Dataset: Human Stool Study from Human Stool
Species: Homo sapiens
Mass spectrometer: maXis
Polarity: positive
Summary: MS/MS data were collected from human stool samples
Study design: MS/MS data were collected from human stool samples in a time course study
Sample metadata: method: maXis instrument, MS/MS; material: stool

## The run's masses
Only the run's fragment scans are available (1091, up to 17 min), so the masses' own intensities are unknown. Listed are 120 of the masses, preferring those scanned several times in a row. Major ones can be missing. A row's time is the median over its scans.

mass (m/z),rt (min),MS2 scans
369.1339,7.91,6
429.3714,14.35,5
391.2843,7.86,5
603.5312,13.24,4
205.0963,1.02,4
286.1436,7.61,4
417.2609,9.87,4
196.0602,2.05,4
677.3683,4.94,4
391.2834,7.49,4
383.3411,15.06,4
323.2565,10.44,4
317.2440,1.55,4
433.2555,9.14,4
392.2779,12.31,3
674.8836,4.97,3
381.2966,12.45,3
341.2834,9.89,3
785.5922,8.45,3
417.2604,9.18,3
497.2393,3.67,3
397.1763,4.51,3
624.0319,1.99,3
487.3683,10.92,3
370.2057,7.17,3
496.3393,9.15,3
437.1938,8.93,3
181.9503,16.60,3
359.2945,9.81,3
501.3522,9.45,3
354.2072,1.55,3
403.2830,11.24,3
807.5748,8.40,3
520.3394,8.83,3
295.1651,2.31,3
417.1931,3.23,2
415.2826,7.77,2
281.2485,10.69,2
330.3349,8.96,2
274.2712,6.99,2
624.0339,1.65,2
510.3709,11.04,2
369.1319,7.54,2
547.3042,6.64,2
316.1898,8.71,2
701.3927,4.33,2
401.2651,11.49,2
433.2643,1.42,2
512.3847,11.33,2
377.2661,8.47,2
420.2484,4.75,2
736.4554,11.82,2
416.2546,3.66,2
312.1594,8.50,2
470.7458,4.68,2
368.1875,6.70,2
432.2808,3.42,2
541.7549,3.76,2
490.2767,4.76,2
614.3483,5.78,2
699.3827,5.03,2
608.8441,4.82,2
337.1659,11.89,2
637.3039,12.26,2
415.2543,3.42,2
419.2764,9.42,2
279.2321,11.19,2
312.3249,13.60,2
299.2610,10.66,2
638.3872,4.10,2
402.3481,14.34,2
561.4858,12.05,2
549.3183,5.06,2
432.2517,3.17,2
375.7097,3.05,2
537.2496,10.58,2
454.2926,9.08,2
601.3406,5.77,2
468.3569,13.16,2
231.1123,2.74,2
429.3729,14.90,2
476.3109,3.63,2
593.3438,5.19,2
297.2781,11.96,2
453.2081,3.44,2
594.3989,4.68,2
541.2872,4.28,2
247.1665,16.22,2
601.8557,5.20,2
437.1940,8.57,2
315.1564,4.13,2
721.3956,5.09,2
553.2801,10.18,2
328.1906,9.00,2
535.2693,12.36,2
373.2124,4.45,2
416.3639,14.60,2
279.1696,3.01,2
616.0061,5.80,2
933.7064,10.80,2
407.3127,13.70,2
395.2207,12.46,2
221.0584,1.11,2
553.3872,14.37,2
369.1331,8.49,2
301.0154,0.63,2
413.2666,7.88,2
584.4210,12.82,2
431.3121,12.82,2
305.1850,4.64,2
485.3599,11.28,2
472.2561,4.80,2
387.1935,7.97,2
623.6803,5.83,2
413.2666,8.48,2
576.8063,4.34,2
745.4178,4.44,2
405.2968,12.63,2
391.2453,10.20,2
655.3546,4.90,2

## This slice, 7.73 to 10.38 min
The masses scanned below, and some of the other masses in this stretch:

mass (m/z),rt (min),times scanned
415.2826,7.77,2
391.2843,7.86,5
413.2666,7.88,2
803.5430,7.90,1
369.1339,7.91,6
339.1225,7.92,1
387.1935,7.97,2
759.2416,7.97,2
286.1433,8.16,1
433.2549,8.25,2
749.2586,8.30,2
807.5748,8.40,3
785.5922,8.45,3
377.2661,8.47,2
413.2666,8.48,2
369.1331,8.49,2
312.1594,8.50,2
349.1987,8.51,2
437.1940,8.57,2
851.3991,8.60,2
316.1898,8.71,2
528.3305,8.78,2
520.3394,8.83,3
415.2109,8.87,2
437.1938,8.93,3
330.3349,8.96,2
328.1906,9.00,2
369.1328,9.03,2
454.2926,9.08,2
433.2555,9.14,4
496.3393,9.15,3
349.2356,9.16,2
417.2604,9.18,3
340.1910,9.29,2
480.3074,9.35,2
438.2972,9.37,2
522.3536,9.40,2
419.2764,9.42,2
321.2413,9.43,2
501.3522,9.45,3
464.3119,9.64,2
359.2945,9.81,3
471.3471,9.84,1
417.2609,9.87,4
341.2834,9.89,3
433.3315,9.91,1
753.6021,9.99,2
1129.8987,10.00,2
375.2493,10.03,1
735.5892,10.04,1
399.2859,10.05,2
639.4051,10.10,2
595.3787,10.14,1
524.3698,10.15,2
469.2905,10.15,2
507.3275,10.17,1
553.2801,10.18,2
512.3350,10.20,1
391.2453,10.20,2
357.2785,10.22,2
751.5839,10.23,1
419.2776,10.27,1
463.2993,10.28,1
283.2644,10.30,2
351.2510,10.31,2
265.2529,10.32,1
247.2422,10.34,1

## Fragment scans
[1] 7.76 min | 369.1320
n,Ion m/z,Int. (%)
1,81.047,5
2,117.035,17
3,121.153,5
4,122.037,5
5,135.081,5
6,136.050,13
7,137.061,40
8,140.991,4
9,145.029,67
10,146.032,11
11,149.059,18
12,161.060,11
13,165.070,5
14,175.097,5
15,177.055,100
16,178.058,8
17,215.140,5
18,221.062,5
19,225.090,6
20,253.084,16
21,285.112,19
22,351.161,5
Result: Tentatively curcumin, COc1cc(C=CC(=O)CC(=O)C=Cc2ccc(O)c(OC)c2)ccc1O or a related isomer (C21H20O6, [M+H]+). Estimated probability 0.70.
Fragment ions: 285.112: C17H17O4+ (loss of C4H4O2); 253.084: C16H13O3+; 225.090: C15H13O2+; 177.055: C10H9O3+; 165.070: C13H9+; 161.060: C10H9O2+; 149.059: C9H9O2+; 145.029: C9H5O2+; 137.061: C8H9O2+; 135.081: C9H11O+
Structure candidates for C21H20O6 [M+H]+, most likely first: curcumin, COc1cc(C=CC(=O)CC(=O)C=Cc2ccc(O)c(OC)c2)ccc1O: 19%; COc1ccc(C=CC(=O)CC(=O)C=Cc2ccc(O)c(OC)c2)cc1O: 10%; COc1ccc(C=CC(=O)CC(=O)C=Cc2cccc(O)c2OC)cc1O: 8%; COc1cc(C=CC(=O)CC(=O)C=Cc2cccc(O)c2OC)ccc1O: 6%; 1,7-bis(3-hydroxy-4-methoxyphenyl)hepta-1,6-diene-3,5-dione, COc1ccc(C=CC(=O)CC(=O)C=Cc2ccc(OC)c(O)c2)cc1O: 5%; none of these: 52%

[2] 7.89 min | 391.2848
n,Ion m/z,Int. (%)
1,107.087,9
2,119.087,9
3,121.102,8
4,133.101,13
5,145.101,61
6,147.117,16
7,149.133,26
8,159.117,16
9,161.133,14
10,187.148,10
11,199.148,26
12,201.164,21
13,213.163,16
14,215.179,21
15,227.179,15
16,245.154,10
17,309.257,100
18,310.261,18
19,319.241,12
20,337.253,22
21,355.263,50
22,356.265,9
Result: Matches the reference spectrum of 12-Ketolithocholic acid. Formula C24H38O4, ion [M+H]+, structure CC(CCC(=O)O)C1CCC2C3CCC4CC(O)CCC4(C)C3CC(=O)C12C. (Lipids and lipid-like molecules / Steroids and steroid derivatives).
Fragment ions: 355.263: C24H35O2+ (loss of 2 H2O); 337.253: C24H33O+ (loss of 3 H2O); 319.241: C24H31+; 309.257: C23H33+; 245.154: C16H21O2+; 227.179: C17H23+; 215.179: C16H23+; 213.163: C16H21+; 201.164: C15H21+; 199.148: C15H19+; 187.148: C14H19+; 161.133: C12H17+; 159.117: C12H15+; 149.133: C11H17+; 147.117: C11H15+; 145.101: C11H13+; 133.101: C10H13+; 121.102: C9H13+; 119.087: C9H11+; 107.087: C8H11+

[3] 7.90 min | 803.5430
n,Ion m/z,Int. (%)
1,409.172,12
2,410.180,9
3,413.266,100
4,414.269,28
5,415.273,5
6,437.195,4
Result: Comes out with scan 2, and together they fit one molecule, C24H38O4, as [M+H]+ there and [2M+Na]+ here. That would make the ion C48H76NaO8+.

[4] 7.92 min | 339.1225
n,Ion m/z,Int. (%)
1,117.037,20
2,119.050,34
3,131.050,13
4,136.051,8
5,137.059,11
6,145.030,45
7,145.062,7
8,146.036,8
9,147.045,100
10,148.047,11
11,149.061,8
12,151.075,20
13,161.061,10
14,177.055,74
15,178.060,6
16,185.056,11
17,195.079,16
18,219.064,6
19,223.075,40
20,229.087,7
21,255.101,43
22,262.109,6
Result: Demethoxycurcumin, COc1cc(C=CC(=O)CC(=O)C=Cc2ccc(O)cc2)ccc1O; C20H18O5, [M+H]+. No standard was run. Estimated probability 0.93. Likely class: Diarylheptanoids.
Fragment ions: 255.101: C16H15O3+ (loss of C4H4O2); 229.087: C14H13O3+; 223.075: C15H11O2+; 219.064: C12H11O4+; 195.079: C14H11O+; 177.055: C10H9O3+ feruloyl acylium; 161.061: C10H9O2+; 151.075: C9H11O2+; 147.045: C9H7O2+ coumaroyl acylium; 137.059: C8H9O2+; 131.050: C9H7O+; 119.050: C8H7O+
Structure candidates for C20H18O5 [M+H]+, most likely first: Demethoxycurcumin, COc1cc(C=CC(=O)CC(=O)C=Cc2ccc(O)cc2)ccc1O: 93%; none of these: 7%

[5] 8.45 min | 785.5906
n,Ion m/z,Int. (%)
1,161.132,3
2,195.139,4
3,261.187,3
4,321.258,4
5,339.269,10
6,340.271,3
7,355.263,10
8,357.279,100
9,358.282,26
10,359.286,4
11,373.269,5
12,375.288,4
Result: Ion formula C48H81O8+; adduct and structure open. Estimated probability 1.00. Likely class: Steroids and steroid derivatives.
Fragment ions: 357.279: C24H37O2+; 355.263: C24H35O2+; 339.269: C24H35O+

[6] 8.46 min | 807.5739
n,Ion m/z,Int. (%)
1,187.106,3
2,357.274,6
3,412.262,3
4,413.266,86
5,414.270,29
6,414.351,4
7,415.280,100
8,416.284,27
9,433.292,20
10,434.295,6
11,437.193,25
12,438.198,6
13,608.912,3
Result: Ion formula C48H80NaO8+; adduct and structure open. Estimated probability 1.00. Likely class: Steroids and steroid derivatives.
Fragment ions: 357.274: C22H38NaO2+

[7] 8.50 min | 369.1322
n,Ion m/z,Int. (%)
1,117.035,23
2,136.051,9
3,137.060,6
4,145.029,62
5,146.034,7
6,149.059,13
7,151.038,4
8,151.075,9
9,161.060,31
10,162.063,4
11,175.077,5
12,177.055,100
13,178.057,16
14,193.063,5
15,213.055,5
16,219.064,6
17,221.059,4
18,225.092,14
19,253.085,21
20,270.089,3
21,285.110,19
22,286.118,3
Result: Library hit: curcumin; C21H20O6; [M+H]+; COc1cc(C=CC(=O)CC(=O)C=Cc2ccc(O)c(OC)c2)ccc1O. Ambiguous: COc1cc(C=CC(=O)C=C(O)C=Cc2ccc(O)c(OC)c2)ccc1O fits too. Compound class: Phenylpropanoids and polyketides / Diarylheptanoids.
Fragment ions: 285.110: C17H17O4+ (loss of C4H4O2); 253.085: C16H13O3+; 225.092: C15H13O2+; 221.059: C15H9O2+; 219.064: C12H11O4+; 193.063: C14H9O+; 177.055: C10H9O3+; 161.060: C10H9O2+; 151.075: C9H11O2+; 151.038: C8H7O3+; 149.059: C9H9O2+; 145.029: C9H5O2+; 137.060: C8H9O2+

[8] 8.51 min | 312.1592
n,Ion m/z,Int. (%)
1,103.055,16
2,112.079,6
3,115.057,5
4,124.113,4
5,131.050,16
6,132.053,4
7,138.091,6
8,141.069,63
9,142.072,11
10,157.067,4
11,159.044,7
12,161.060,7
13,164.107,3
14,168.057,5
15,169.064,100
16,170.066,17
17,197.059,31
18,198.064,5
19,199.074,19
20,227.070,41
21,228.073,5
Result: Ion formula C19H22NO3+; adduct and structure open. Estimated probability 1.00. Likely class: Benzodioxoles.
Fragment ions: 227.070: C14H11O3+ (loss of C5H11N); 199.074: C13H11O2+; 197.059: C13H9O2+; 169.064: C12H9O+; 161.060: C10H9O2+; 159.044: C10H7O2+; 141.069: C11H9+; 138.091: C8H12NO+; 131.050: C9H7O+; 103.055: C8H7+

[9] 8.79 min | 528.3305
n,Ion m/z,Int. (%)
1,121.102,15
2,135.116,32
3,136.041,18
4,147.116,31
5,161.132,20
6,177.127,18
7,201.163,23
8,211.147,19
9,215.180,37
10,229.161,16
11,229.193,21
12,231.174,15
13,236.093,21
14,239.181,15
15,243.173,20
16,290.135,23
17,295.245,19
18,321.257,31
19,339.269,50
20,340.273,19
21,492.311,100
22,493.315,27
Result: Ion C31H46NO6+, likely [M+H]+ of C31H45NO6; structure open. Estimated probability 0.94. Likely class: Steroids and steroid derivatives.
Fragment ions: 492.311: C31H42NO4+ (loss of 2 H2O); 339.269: C24H35O+; 321.257: C24H33+; 243.173: C17H23O+; 239.181: C18H23+; 236.093: C12H14NO4+; 231.174: C16H23O+; 229.193: C17H25+; 215.180: C16H23+; 211.147: C16H19+; 201.163: C15H21+; 177.127: C12H17O+; 161.132: C12H17+; 147.116: C11H15+; 135.116: C10H15+; 121.102: C9H13+
Structure candidates for C31H45NO6 [M+H]+, most likely first: CC(CCC(=O)Nc1ccc(O)c(C(=O)O)c1)C1CCC2C3CCC4CC(O)CCC4(C)C3CC(O)C12C (in silico): 18%; CC(CCC(=O)Nc1ccc(O)c(C(=O)O)c1)C1CCC2C3C(O)CC4CC(O)CCC4(C)C3CCC12C: 6%; none of these: 76%

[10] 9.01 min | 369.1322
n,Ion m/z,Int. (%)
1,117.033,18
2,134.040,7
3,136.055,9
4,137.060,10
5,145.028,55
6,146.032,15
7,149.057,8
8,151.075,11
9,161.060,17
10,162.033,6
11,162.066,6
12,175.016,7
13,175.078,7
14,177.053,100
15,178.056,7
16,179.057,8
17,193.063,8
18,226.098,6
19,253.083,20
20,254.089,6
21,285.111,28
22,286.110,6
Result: curcumin, COc1cc(C=CC(=O)CC(=O)C=Cc2ccc(O)c(OC)c2)ccc1O or a close isomer (C21H20O6, [M+H]+). Estimated probability 0.96. Likely class: Diarylheptanoids.
Fragment ions: 285.111: C17H17O4+ (loss of C4H4O2); 177.053: C10H9O3+; 161.060: C10H9O2+; 151.075: C9H11O2+; 145.028: C9H5O2+; 137.060: C8H9O2+; 117.033: C8H5O+
Structure candidates for C21H20O6 [M+H]+, most likely first: curcumin, COc1cc(C=CC(=O)CC(=O)C=Cc2ccc(O)c(OC)c2)ccc1O: 42%; none of these: 58%

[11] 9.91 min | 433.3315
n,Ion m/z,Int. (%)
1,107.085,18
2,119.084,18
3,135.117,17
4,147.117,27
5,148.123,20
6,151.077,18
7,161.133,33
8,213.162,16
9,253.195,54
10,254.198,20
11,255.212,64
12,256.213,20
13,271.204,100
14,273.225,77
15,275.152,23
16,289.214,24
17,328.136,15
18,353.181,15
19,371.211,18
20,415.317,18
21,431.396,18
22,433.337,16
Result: Ion formula probably C27H45O4+. Much of the strong signal is not assigned to this ion.

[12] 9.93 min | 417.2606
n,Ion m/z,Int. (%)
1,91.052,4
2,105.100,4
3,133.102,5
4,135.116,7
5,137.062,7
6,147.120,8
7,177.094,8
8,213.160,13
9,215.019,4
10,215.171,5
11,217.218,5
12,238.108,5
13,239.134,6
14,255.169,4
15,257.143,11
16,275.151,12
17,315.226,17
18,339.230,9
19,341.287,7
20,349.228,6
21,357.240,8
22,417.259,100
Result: Ion formula probably C23H38NaO5+. A better scan would help confirm this.

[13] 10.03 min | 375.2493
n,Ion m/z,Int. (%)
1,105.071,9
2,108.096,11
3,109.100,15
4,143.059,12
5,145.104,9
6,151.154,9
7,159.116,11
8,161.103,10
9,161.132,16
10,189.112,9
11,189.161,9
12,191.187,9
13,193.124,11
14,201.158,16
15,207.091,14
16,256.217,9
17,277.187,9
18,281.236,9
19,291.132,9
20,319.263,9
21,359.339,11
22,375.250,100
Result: Ion formula probably C23H35O4+. A better scan would help confirm this.

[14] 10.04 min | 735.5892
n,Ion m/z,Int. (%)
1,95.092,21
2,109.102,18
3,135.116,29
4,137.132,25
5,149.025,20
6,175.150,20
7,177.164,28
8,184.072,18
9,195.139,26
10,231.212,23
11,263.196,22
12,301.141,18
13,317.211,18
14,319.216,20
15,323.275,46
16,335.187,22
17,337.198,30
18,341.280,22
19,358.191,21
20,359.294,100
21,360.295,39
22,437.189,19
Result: Ion formula probably C48H79O5+. Estimated probability 0.59.
Fragment ions: 359.294: C24H39O2+; 337.198: C19H29O5+; 335.187: C19H27O5+; 323.275: C24H35+; 317.211: C20H29O3+; 301.141: C18H21O4+; 231.212: C17H27+; 195.139: C12H19O2+; 177.164: C13H21+; 137.132: C10H17+; 135.116: C10H15+; 109.102: C8H13+
Structure candidates for C48H78O5 [M+H]+, most likely first: CC(CCC(=O)OC1CCC2(C)C(CCC3C2CCC2(C)C(C(C)CCC(=O)O)CCC32)C1)C1CCC2C3CCC4CC(O)CCC4(C)C3CCC12C: 10%; CC(CCC(=O)OC1CCC2(C)C(C1)CC(O)C1C2CCC2(C)C(C(C)CCC(=O)O)CCC12)C1CCC2C3CCC4CCCCC4(C)C3CCC12C: 4%; none of these: 86%

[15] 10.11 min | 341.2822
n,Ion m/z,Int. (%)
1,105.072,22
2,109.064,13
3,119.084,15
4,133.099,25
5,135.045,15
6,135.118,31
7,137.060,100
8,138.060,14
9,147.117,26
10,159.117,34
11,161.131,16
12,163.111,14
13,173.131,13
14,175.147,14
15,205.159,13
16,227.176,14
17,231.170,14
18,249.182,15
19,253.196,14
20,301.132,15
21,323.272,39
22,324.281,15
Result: Ion formula probably C24H37O+. Much of the strong signal is not assigned to this ion.

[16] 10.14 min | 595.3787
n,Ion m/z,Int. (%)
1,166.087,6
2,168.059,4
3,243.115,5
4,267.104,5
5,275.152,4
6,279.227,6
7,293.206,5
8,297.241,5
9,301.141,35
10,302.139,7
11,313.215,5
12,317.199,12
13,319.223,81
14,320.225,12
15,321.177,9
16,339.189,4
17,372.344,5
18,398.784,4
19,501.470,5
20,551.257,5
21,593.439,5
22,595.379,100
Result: Ion formula probably C29H51N6O7+. This spectrum alone may not be enough to confirm it. Estimated probability 0.65.
Fragment ions: 595.379: C29H51N6O7+ precursor; 372.344: C22H46NO3+; 321.177: C12H25N4O6+; 267.104: C6H15N6O6+; 243.115: C19H15+; 166.087: C9H12NO2+

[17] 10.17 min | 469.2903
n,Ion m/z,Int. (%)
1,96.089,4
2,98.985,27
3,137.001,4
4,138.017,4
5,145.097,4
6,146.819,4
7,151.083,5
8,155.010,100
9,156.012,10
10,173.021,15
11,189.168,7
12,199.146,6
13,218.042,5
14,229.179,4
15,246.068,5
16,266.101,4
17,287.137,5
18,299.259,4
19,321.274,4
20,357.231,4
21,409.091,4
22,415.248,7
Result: A weak lead: LPG O-16:1, C22H45O8P, [M+H]+. A better scan would help confirm this. Estimated probability 0.52.
Fragment ions: 415.248: C18H40O8P+ (loss of C4H6); 299.259: C18H35O3+; 229.179: C13H25O3+; 199.146: C15H19+; 173.021: C3H10O6P+; 155.010: C3H8O5P+; 137.001: C3H6O4P+; 98.985: H4O4P+

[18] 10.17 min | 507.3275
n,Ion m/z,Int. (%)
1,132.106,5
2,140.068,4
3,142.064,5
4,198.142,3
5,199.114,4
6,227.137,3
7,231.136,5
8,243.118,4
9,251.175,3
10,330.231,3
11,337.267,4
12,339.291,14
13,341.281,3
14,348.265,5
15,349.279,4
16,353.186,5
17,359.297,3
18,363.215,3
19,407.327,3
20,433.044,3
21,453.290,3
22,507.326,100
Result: Unassigned.

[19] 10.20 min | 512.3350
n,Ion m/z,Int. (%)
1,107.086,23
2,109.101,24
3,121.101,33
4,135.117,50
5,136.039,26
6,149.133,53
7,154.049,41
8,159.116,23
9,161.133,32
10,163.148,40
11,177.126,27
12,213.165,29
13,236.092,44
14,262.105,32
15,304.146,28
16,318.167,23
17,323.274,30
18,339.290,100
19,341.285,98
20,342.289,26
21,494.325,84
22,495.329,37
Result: Ion formula probably C28H50NO5S+. A better scan would help confirm this. Estimated probability 0.62.
Fragment ions: 339.290: C21H39O3+; 262.105: C14H16NO4+; 236.092: C12H14NO4+; 213.165: C16H21+; 163.148: C12H19+; 161.133: C12H17+; 159.116: C12H15+; 154.049: C7H8NO3+; 149.133: C11H17+; 136.039: C7H6NO2+; 135.117: C10H15+; 121.101: C9H13+; 109.101: C8H13+; 107.086: C8H11+
Structure candidates for C28H49NO5S [M+H]+, most likely first: CC(CCC(=O)NC(C)(C)CS(=O)(=O)O)C1CCC2C3CCC4CC(O)CCC4(C)C3CCC12C: 8%; CCN(CCS(=O)(=O)O)C(=O)CCC(C)C1CCC2C3CCC4CC(O)CCC4(C)C3CCC12C: 7%; none of these: 85%

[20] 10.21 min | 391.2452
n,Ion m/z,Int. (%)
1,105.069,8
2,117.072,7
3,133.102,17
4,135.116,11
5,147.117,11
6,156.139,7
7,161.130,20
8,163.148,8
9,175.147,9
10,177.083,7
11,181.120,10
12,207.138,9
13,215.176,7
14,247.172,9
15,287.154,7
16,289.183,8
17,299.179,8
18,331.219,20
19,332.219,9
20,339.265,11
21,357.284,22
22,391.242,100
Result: Ion formula probably C21H36NaO5+. A better scan would help confirm this.

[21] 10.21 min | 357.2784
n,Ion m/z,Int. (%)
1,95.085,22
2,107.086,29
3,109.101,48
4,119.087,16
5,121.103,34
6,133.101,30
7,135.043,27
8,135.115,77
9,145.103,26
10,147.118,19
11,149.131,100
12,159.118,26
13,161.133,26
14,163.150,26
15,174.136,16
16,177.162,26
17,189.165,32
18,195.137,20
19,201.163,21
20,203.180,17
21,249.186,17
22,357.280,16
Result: Ion formula C24H37O2+; adduct and structure open. Estimated probability 0.99. Likely class: Steroids and steroid derivatives. May be an in-source fragment.
Fragment ions: 357.280: C24H37O2+ precursor; 249.186: C16H25O2+; 203.180: C15H23+; 201.163: C15H21+; 195.137: C12H19O2+; 189.165: C14H21+; 177.162: C13H21+; 161.133: C12H17+; 159.118: C12H15+; 135.115: C10H15+; 135.043: C8H7O2+; 133.101: C10H13+; 109.101: C8H13+; 107.086: C8H11+; 95.085: C7H11+

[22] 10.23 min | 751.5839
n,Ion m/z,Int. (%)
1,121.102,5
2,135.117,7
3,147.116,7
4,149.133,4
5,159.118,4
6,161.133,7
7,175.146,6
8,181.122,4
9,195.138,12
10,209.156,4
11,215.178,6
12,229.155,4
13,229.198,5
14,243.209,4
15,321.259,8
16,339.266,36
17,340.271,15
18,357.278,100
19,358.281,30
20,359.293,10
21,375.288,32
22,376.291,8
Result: Ion C48H79O6+, likely [M+H]+ of C48H78O6; structure open. Estimated probability 0.81. Likely class: Steroids and steroid derivatives.
Fragment ions: 375.288: C24H39O3+; 359.293: C24H39O2+; 357.278: C24H37O2+; 339.266: C24H35O+; 321.259: C24H33+; 243.209: C18H27+; 215.178: C16H23+; 195.138: C12H19O2+; 181.122: C11H17O2+; 161.133: C12H17+; 149.133: C11H17+; 147.116: C11H15+; 135.117: C10H15+; 121.102: C9H13+
Structure candidates for C48H78O6 [M+H]+, most likely first: CC(CCC(=O)O)C1CCC2C3CCC4CC(OC(=O)CCC(C)C5CCC6C7CC(O)C8CC(O)CCC8(C)C7CCC56C)CCC4(C)C3CCC12C: 12%; CC(CCC(=O)OC1CCC2(C)C(CCC3C2CC(O)C2(C)C(C(C)CCC(=O)O)CCC32)C1)C1CCC2C3CCC4CC(O)CCC4(C)C3CCC12C: 9%; CC(CCC(=O)O)C1CCC2C3CCC4CC(OC(=O)CCC(C)C5CCC6C7CCC8CC(O)CCC8(C)C7CC(O)C56C)CCC4(C)C3CCC12C: 8%; CC(CCC(=O)OC1CCC2(C)C(C1)CC(O)C1C2CCC2(C)C(C(C)CCC(=O)O)CCC12)C1CCC2C3CCC4CC(O)CCC4(C)C3CCC12C (in silico): 6%; CC(CCC(=O)O)C1CCC2C3CCC4CC(OC(=O)CCC(C)C5CCC6C7C(O)CC8CC(O)CCC8(C)C7CCC56C)CCC4(C)C3CCC12C: 5%; none of these: 60%

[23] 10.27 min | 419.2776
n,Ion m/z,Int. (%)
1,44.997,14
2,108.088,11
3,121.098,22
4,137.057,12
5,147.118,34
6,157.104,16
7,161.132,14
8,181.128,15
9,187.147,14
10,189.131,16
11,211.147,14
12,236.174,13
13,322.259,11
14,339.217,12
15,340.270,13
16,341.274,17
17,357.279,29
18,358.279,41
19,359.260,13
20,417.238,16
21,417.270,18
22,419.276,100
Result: By mass alone: 147.118 C11H15+.

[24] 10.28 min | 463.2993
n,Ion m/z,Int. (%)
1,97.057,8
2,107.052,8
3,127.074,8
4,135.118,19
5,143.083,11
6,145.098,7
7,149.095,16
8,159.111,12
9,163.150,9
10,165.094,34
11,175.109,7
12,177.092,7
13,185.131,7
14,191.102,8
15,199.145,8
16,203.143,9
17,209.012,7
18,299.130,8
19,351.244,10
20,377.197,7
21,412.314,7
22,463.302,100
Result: By mass alone: 135.118 C10H15+.

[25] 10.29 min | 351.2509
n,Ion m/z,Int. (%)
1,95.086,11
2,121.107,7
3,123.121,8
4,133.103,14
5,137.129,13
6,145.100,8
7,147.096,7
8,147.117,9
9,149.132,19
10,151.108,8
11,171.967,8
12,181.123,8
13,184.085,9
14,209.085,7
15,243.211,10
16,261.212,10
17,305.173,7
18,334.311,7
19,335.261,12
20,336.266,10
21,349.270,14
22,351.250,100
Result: Ion formula probably C21H35O4+. This spectrum alone may not be enough to confirm it.

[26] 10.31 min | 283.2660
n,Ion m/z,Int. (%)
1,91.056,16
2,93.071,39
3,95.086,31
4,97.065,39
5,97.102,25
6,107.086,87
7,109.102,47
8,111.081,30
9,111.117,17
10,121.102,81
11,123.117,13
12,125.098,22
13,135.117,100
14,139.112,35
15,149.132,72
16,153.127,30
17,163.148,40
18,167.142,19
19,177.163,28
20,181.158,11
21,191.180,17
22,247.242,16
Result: By mass alone: 111.117 C8H15+, 111.081 C7H11O+, 109.102 C8H13+, 97.102 C7H13+, 95.086 C7H11+.

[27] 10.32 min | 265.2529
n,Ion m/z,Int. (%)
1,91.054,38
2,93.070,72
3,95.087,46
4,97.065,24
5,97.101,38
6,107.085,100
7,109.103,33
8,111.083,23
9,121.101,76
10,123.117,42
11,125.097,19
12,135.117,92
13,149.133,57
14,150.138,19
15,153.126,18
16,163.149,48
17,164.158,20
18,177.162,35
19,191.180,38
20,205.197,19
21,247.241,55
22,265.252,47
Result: Ion formula probably C18H33O+. Estimated probability 0.80.
Fragment ions: 265.252: C18H33O+ precursor; 247.241: C18H31+ (loss of H2O); 191.180: C14H23+ (loss of C4H10O); 163.149: C12H19+; 153.126: C10H17O+; 149.133: C11H17+; 135.117: C10H15+; 125.097: C8H13O+; 123.117: C9H15+; 121.101: C9H13+; 107.085: C8H11+; 97.101: C7H13+; 97.065: C6H9O+; 93.070: C7H9+; 91.054: C7H7+

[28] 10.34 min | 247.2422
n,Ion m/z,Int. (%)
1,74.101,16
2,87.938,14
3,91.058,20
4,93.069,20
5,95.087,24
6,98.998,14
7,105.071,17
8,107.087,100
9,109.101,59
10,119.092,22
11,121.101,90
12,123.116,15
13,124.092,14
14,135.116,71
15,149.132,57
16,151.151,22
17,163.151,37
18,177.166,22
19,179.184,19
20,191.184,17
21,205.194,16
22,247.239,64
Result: Tentative formulas, best first: C18H31+, score 0.81. Assuming C18H31+: assigned product ions: 205.194 C15H25+, 149.132 C11H17+, 135.116 C10H15+, 123.116 C9H15+, 121.101 C9H13+, 109.101 C8H13+, 107.087 C8H11+, 105.071 C8H9+, 95.087 C7H11+, 93.069 C7H9+.

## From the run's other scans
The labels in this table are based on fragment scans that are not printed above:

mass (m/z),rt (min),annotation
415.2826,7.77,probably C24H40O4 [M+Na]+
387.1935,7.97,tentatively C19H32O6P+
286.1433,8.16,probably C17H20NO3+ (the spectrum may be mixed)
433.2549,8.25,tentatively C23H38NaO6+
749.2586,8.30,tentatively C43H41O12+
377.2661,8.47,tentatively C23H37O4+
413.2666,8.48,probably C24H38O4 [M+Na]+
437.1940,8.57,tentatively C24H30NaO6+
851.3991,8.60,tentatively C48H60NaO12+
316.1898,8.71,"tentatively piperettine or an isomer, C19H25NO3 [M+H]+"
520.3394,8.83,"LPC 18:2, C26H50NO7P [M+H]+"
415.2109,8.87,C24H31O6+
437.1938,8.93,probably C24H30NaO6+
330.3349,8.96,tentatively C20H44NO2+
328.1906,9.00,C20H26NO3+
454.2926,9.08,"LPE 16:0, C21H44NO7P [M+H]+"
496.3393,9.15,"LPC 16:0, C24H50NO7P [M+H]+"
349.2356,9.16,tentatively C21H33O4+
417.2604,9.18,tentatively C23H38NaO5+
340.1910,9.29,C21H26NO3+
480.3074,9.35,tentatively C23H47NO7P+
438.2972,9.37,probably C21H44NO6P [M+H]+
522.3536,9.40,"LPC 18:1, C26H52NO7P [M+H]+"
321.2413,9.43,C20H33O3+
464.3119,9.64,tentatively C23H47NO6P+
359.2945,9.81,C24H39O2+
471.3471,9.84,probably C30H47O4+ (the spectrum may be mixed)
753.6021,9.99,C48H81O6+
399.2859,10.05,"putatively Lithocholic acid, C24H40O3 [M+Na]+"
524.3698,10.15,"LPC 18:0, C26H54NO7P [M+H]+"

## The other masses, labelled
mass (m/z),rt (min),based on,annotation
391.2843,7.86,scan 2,"putatively 12-Ketolithocholic acid, C24H38O4 [M+H]+"
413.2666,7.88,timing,probably [M+Na]+ of the molecule that gives 391.2843 (putatively 12-Ketolithocholic acid)
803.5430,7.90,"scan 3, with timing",probably [2M+Na]+ of the molecule that gives 391.2843 (putatively 12-Ketolithocholic acid)
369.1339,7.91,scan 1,"tentatively curcumin or an isomer, C21H20O6 [M+H]+"
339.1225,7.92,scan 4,"Demethoxycurcumin, C20H18O5 [M+H]+"
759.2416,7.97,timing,probably [2M+Na]+ of the molecule that gives 369.1339 (tentatively curcumin or an isomer)
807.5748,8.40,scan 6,C48H80NaO8+
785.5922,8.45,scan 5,C48H81O8+
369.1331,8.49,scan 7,"putatively curcumin or an isomer, C21H20O6 [M+H]+"
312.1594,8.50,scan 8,C19H22NO3+
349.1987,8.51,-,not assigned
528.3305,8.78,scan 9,probably C31H45NO6 [M+H]+
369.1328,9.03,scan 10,"curcumin or an isomer, C21H20O6 [M+H]+"
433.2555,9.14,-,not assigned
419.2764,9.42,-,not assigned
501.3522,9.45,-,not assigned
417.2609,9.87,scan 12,tentatively C23H38NaO5+
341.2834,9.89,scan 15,tentatively C24H37O+ (the spectrum may be mixed)
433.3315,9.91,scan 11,tentatively C27H45O4+ (the spectrum may be mixed)
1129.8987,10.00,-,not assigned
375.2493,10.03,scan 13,tentatively C23H35O4+
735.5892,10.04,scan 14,tentatively C48H79O5+
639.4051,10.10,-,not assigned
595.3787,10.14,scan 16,tentatively C29H51N6O7+
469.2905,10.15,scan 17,"tentatively LPG O-16:1, C22H45O8P [M+H]+"
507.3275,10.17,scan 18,not assigned
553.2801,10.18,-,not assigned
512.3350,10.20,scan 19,tentatively C28H50NO5S+
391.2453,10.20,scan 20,tentatively C21H36NaO5+
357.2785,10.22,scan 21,C24H37O2+
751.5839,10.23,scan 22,probably C48H78O6 [M+H]+
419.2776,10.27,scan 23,not assigned
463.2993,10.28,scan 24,not assigned
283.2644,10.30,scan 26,not assigned
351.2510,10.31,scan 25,tentatively C21H35O4+
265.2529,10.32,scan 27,tentatively C18H33O+
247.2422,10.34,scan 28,not assigned

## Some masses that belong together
- At 7.86 min, 3 masses probably come from one molecule, putatively 12-Ketolithocholic acid (C24H38O4): 391.2843 [M+H]+, 413.2666 [M+Na]+ and 803.5430 [2M+Na]+.
- At 7.91 min, 2 masses probably come from one molecule, tentatively curcumin or an isomer (C21H20O6): 369.1339 [M+H]+ and 759.2416 [2M+Na]+.